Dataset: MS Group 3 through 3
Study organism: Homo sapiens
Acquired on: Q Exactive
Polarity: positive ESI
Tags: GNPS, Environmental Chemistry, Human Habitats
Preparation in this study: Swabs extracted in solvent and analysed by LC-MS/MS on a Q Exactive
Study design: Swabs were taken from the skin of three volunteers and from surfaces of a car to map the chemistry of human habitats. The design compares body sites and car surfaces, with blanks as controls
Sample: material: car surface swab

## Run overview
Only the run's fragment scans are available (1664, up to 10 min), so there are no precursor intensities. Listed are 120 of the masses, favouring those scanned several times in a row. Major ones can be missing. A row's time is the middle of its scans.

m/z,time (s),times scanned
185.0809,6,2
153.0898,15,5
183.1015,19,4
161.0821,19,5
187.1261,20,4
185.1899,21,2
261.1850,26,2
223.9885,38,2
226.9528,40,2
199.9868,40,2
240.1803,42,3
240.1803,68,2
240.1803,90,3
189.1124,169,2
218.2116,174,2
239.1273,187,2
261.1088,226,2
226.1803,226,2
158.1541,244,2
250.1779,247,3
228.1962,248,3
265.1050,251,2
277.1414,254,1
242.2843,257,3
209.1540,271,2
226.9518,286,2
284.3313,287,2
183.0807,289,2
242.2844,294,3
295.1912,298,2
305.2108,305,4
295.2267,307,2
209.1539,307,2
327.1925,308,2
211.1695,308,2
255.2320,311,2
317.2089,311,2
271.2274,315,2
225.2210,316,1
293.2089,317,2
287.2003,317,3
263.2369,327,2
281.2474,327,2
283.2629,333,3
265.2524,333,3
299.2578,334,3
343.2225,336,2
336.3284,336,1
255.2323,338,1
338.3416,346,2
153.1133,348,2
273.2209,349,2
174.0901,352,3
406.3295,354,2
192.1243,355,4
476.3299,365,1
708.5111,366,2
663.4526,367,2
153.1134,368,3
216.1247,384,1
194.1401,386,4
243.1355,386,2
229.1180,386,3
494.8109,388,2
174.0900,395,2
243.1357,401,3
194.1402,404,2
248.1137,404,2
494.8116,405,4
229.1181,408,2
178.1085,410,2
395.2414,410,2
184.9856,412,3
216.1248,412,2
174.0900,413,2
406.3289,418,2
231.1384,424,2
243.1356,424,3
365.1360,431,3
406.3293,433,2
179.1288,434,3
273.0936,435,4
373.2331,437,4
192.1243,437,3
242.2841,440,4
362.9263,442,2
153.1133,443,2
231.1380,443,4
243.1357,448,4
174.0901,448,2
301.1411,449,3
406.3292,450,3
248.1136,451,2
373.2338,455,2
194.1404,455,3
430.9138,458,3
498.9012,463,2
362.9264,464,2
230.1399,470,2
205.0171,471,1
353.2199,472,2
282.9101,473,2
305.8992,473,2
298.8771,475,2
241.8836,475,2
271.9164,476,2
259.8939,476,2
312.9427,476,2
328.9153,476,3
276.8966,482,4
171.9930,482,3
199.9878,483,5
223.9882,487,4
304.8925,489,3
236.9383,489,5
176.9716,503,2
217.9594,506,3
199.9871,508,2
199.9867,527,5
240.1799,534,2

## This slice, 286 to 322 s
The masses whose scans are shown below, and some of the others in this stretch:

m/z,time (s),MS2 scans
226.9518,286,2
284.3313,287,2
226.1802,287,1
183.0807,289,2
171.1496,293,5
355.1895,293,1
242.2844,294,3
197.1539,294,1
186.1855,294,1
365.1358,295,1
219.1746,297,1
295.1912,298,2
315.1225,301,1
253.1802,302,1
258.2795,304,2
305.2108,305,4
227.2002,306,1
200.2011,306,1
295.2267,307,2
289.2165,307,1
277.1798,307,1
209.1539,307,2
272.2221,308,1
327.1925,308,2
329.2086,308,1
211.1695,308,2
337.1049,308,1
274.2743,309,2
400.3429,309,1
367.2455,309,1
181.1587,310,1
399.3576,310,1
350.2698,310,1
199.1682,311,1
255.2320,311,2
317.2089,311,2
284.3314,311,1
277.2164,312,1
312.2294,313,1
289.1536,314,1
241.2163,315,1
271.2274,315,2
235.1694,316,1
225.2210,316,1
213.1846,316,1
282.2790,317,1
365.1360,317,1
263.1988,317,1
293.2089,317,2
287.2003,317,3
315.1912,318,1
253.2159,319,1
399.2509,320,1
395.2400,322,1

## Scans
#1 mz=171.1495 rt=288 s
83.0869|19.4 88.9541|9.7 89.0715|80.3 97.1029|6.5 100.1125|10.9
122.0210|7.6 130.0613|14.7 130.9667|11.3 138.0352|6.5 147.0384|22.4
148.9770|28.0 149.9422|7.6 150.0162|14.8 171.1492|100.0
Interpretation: C9H19N2O+; most likely C9H18N2O as [M+H]+. No structure assigned.

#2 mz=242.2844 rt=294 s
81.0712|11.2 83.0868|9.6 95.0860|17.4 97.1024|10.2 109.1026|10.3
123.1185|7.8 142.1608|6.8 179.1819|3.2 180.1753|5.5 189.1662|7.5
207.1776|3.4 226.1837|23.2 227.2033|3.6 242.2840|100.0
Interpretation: Best ion formula, uncertain: C16H36N+.

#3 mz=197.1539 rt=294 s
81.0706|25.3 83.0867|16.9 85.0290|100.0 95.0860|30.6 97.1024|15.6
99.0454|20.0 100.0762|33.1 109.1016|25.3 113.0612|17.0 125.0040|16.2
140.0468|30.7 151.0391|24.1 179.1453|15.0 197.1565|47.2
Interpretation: Composition C12H21O2+; not identified further.

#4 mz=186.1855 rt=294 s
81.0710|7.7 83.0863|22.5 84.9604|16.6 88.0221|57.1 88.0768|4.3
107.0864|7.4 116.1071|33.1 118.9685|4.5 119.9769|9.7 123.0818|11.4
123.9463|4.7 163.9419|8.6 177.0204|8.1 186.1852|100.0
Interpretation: Best ion formula, uncertain: C11H24NO+.

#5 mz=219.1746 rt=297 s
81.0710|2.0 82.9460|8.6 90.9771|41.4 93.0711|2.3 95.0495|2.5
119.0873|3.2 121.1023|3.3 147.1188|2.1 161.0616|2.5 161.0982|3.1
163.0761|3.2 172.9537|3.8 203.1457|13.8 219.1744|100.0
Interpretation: Best ion formula, uncertain: C15H23O+. This spectrum alone may not be enough to confirm it.

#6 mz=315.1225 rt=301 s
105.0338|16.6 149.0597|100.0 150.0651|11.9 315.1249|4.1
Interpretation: Likely Diethylene glycol dibenzoate, O=C(OCCOCCOC(=O)c1ccccc1)c1ccccc1 or a close isomer (C18H18O5, [M+H]+).
Possible structures for C18H18O5 [M+H]+ (probability): 0.42 Diethylene glycol dibenzoate, O=C(OCCOCCOC(=O)c1ccccc1)c1ccccc1; 0.58 not listed
Annotated peaks: 105.0338 = C7H5O+; 149.0597 = C9H9O2+; 315.1249 = C18H19O5+ (precursor)

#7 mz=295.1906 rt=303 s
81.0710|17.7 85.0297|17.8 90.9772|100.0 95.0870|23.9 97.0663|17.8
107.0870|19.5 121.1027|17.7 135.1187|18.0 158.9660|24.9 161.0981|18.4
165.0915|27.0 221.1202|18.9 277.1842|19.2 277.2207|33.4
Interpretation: Best ion formula, uncertain: C17H27O4+. Some main peaks are unassigned, so the spectrum may be mixed.

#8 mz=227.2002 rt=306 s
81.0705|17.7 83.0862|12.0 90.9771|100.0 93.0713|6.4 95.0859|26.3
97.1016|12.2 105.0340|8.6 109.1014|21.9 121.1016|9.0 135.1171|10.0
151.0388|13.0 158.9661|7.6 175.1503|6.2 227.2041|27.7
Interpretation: C14H27O2+; most likely C14H26O2 as [M+H]+. No structure assigned.

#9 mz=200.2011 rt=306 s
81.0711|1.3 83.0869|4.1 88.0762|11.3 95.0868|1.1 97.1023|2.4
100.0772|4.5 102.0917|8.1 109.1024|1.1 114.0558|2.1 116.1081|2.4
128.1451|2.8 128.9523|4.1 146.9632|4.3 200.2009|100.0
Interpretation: Tentatively Dodecanamide, CCCCCCCCCCCC(N)=O or a related isomer (C12H25NO, [M+H]+). A better scan would help confirm this.
Annotated peaks: 88.0762 = C4H10NO+; 97.1023 = C7H13+; 102.0917 = C5H12NO+ (loss of C7H14); 116.1081 = C6H14NO+ (loss of C6H12); 200.2009 = C12H26NO+ (precursor)

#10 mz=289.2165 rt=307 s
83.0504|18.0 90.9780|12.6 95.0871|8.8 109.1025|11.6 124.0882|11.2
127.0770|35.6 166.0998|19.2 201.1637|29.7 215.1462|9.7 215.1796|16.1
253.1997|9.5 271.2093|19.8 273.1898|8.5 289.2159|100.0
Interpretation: Composition C19H29O2+; not identified further.

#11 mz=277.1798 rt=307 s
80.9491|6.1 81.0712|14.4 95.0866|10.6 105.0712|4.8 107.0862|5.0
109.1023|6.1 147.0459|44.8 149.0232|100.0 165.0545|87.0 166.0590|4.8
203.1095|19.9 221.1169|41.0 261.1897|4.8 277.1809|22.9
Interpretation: Best ion formula, uncertain: C17H25O3+. This spectrum alone may not be enough to confirm it.
Annotated peaks: 95.0866 = C7H11+; 107.0862 = C8H11+; 149.0232 = C8H5O3+; 165.0545 = C9H9O3+; 221.1169 = C13H17O3+ (loss of C4H8); 277.1809 = C17H25O3+ (precursor)

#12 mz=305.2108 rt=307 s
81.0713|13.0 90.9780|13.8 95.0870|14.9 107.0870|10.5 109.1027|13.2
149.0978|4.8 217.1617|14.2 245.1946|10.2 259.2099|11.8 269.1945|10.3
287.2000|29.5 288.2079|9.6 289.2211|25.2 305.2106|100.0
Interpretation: Composition C19H29O3+; not identified further.

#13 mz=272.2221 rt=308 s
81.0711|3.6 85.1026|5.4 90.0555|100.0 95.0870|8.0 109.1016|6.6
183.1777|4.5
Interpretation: C15H30NO3+; most likely C15H29NO3 as [M+H]+. No structure assigned. Class: Carboxylic acids and derivatives. A better scan would help confirm this.
Possible structures for C15H29NO3 [M+H]+ (probability): 0.18 2-(dodecanoylamino)propanoic acid, CCCCCCCCCCCC(=O)NC(C)C(=O)O; 0.10 3-(dodecanoylamino)propanoic acid, CCCCCCCCCCCC(=O)NCCC(=O)O; 0.03 N-Dodecanoyl-N-methylglycine, CCCCCCCCCCCC(=O)N(C)CC(=O)O; 0.69 not listed
Annotated peaks: 90.0555 = C3H8NO2+; 109.1016 = C8H13+

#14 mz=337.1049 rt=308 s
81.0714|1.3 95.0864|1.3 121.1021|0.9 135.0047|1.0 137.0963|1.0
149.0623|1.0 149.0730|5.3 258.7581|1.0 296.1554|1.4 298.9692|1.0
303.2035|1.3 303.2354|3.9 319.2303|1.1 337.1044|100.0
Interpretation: Best ion formula, uncertain: C18H18NaO5+. A better scan would help confirm this.

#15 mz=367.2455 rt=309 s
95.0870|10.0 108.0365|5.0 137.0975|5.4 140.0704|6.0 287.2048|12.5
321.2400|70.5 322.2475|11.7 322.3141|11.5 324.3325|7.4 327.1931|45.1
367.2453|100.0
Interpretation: Likely bempedoic acid, CC(C)(CCCCCC(O)CCCCCC(C)(C)C(=O)O)C(=O)O or a close isomer (C19H36O5, [M+Na]+).

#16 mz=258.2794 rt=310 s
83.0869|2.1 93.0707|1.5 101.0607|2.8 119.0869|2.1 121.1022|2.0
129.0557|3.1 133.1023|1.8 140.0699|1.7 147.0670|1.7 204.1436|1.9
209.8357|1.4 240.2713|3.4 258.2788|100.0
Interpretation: Composition C16H36NO+; not identified further. A better scan would help confirm this.

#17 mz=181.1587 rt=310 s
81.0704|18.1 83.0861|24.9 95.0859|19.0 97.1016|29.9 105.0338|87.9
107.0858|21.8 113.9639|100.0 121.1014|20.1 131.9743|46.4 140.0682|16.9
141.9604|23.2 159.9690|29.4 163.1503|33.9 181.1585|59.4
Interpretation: Composition C12H21O+; not identified further.

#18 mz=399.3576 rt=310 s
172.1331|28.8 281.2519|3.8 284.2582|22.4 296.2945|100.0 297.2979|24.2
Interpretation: Likely pendecamaine, CCCCCCCCCCCCCCCC(=O)NCCC[N+](C)(C)CC(=O)[O-] or a close isomer (C23H46N2O3, [M+H]+). Class: Carboxylic acids and derivatives.
Annotated peaks: 172.1331 = C9H18NO2+; 284.2582 = C17H34NO2+; 296.2945 = C19H38NO+

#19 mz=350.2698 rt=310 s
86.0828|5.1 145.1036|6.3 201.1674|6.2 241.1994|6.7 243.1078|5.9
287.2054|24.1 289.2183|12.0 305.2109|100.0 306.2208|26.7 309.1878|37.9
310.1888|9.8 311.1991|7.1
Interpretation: Best ion formula, uncertain: C21H36NO3+.
Possible structures for C21H32O3 [M+NH4]+ (probability): 0.09 oxymetholone, CC12CC(=CO)C(=O)CC1CCC1C2CCC2(C)C1CCC2(C)O; 0.04 Alfaxalone, CC(=O)C1CCC2C3CCC4CC(O)CCC4(C)C3C(=O)CC12C; 0.87 not listed
Annotated peaks: 305.2109 = C19H29O3+ (loss of C2H7N); 306.2208 = C19H30O3+•

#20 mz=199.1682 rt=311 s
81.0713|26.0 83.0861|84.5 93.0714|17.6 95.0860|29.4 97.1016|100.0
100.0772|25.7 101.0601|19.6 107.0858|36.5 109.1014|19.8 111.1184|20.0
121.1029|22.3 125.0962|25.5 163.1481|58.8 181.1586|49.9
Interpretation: C12H23O2+; most likely C12H22O2 as [M+H]+. No structure assigned.
Annotated peaks: 83.0861 = C6H11+; 95.0860 = C7H11+; 97.1016 = C7H13+; 101.0601 = C5H9O2+ (loss of C7H14); 107.0858 = C8H11+; 109.1014 = C8H13+ (loss of C4H10O2); 125.0962 = C8H13O+ (loss of C4H10O); 163.1481 = C12H19+ (loss of 2 H2O); 181.1586 = C12H21O+ (loss of H2O)

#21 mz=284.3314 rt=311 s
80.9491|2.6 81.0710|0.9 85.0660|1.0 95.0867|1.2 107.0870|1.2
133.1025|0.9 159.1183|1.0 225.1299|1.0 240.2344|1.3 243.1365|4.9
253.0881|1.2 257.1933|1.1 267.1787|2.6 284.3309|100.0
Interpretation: Best ion formula, uncertain: C19H42N+. This spectrum alone may not be enough to confirm it.

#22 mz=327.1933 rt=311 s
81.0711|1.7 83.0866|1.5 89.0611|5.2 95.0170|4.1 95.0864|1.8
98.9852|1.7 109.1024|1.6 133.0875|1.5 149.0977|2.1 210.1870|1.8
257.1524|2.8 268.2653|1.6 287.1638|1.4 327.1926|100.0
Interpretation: Composition C19H28NaO3+; not identified further. This ion alone may not settle the call.

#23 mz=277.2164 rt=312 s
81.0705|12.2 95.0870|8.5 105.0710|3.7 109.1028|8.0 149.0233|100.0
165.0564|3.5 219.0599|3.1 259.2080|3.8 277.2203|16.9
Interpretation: Composition C18H29O2+; not identified further. A better scan would help confirm this. Some main peaks are unassigned, so the spectrum may be mixed.

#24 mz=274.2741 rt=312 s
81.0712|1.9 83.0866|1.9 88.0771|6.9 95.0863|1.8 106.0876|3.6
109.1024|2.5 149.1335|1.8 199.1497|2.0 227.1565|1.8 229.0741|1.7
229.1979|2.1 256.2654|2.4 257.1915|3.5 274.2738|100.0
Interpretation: Best ion formula, uncertain: C16H36NO2+.

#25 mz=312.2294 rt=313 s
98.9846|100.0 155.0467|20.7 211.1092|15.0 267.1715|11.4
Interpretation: C14H35NO4P+; most likely C14H31O4P as [M+NH4]+. No structure assigned. Class: Organic phosphoric acids and derivatives.
Possible structures for C14H31O4P [M+NH4]+ (probability): 0.11 dibutyl hexyl phosphate, CCCCCCOP(=O)(OCCCC)OCCCC; 0.04 butyl ethyl octyl phosphate, CCCCCCCCOP(=O)(OCC)OCCCC; 0.85 not listed
Annotated peaks: 98.9846 = H4O4P+; 155.0467 = C4H12O4P+; 211.1092 = C8H20O4P+; 267.1715 = C12H28O4P+ (loss of C2H7N)

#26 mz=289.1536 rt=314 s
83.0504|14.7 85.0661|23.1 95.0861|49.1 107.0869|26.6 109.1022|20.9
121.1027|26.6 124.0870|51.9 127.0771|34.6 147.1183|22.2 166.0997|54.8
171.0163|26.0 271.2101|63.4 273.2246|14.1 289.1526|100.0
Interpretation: Best ion formula, uncertain: C12H27NaO4P+. This spectrum alone may not be enough to confirm it.

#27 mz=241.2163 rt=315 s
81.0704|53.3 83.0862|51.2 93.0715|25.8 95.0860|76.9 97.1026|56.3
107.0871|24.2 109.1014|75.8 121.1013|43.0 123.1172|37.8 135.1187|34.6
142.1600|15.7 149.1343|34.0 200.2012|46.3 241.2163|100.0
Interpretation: Composition C15H29O2+; not identified further. A better scan would help confirm this.
Annotated peaks: 81.0704 = C6H9+; 83.0862 = C6H11+; 95.0860 = C7H11+; 109.1014 = C8H13+; 121.1013 = C9H13+; 123.1172 = C9H15+; 241.2163 = C15H29O2+ (precursor)

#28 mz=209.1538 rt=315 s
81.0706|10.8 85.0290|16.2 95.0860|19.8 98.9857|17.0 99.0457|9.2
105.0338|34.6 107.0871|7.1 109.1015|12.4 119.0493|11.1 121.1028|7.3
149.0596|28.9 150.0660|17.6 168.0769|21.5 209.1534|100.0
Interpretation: Best ion formula, uncertain: C13H21O2+.

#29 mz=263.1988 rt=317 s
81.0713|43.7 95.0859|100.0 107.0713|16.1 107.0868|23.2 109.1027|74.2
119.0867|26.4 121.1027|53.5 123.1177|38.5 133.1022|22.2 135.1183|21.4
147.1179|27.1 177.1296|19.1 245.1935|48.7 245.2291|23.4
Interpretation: Low-mass fragments fit 123.1177 C9H15+, 95.0859 C7H11+. Formula: undetermined. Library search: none.

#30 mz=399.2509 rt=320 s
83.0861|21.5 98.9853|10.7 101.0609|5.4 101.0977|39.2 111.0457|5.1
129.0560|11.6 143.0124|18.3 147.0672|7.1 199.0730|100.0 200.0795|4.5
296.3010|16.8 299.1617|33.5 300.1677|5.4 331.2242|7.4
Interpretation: [M+H]+ of C18H39O7P, probably Tri(butoxyethyl)phosphate, CCCCOCCOP(=O)(OCCOCCCC)OCCOCCCC. Class: Organic phosphoric acids and derivatives. A better scan would help confirm this.
Possible structures for C18H39O7P [M+H]+ (probability): 0.88 Tri(butoxyethyl)phosphate, CCCCOCCOP(=O)(OCCOCCCC)OCCOCCCC; 0.12 not listed
Annotated peaks: 83.0861 = C6H11+; 98.9853 = H4O4P+; 199.0730 = C6H16O5P+; 299.1617 = C12H28O6P+ from *OP(=O)(OCCOCCCC)OCCOCCCC

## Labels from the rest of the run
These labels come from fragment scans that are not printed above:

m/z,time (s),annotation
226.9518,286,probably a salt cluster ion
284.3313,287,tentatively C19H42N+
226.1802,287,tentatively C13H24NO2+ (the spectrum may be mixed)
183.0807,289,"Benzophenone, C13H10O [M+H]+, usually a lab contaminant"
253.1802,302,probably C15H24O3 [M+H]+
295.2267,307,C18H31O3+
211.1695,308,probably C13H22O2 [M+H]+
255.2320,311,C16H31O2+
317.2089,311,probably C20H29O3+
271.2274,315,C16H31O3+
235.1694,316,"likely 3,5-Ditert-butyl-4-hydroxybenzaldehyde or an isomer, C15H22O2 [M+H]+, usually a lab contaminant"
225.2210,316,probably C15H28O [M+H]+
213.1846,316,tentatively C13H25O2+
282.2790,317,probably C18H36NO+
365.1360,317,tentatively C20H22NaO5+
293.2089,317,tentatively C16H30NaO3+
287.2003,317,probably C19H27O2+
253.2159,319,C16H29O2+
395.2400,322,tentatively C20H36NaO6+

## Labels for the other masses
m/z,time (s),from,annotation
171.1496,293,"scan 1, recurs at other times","probably C9H18N2O [M+H]+ (perhaps background, or a peak's tail)"
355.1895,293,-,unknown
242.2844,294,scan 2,tentatively C16H36N+
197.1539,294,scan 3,probably C12H21O2+
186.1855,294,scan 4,tentatively C11H24NO+
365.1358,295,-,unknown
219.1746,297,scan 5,tentatively C15H23O+
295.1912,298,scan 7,tentatively C17H27O4+ (the spectrum may be mixed)
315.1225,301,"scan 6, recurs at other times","likely Diethylene glycol dibenzoate or an isomer, C18H18O5 [M+H]+, usually a lab contaminant (perhaps background, or a peak's tail)"
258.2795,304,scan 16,probably C16H36NO+
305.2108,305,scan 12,probably C19H29O3+
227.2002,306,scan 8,probably C14H26O2 [M+H]+
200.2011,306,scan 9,"tentatively Dodecanamide or an isomer, C12H25NO [M+H]+, usually a lab contaminant"
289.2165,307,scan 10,probably C19H29O2+
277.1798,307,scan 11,tentatively C17H25O3+
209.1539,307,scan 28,tentatively C13H21O2+
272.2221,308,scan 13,probably C15H29NO3 [M+H]+
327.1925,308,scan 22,probably C19H28NaO3+
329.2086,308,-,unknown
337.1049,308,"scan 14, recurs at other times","tentatively C18H18NaO5+ (perhaps background, or a peak's tail)"
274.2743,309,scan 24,tentatively C16H36NO2+
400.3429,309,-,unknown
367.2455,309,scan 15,"likely bempedoic acid or an isomer, C19H36O5 [M+Na]+"
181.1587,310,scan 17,probably C12H21O+
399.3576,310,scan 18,"likely pendecamaine or an isomer, C23H46N2O3 [M+H]+, usually a lab contaminant"
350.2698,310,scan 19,tentatively C21H36NO3+
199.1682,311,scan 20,probably C12H22O2 [M+H]+
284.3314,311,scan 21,tentatively C19H42N+
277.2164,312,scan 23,probably C18H29O2+ (the spectrum may be mixed)
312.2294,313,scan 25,probably C14H31O4P [M+NH4]+
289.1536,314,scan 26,tentatively C12H27NaO4P+
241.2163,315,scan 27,probably C15H29O2+
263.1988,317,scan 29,unknown
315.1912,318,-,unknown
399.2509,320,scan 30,"likely Tri(butoxyethyl)phosphate, C18H39O7P [M+H]+, usually a lab contaminant"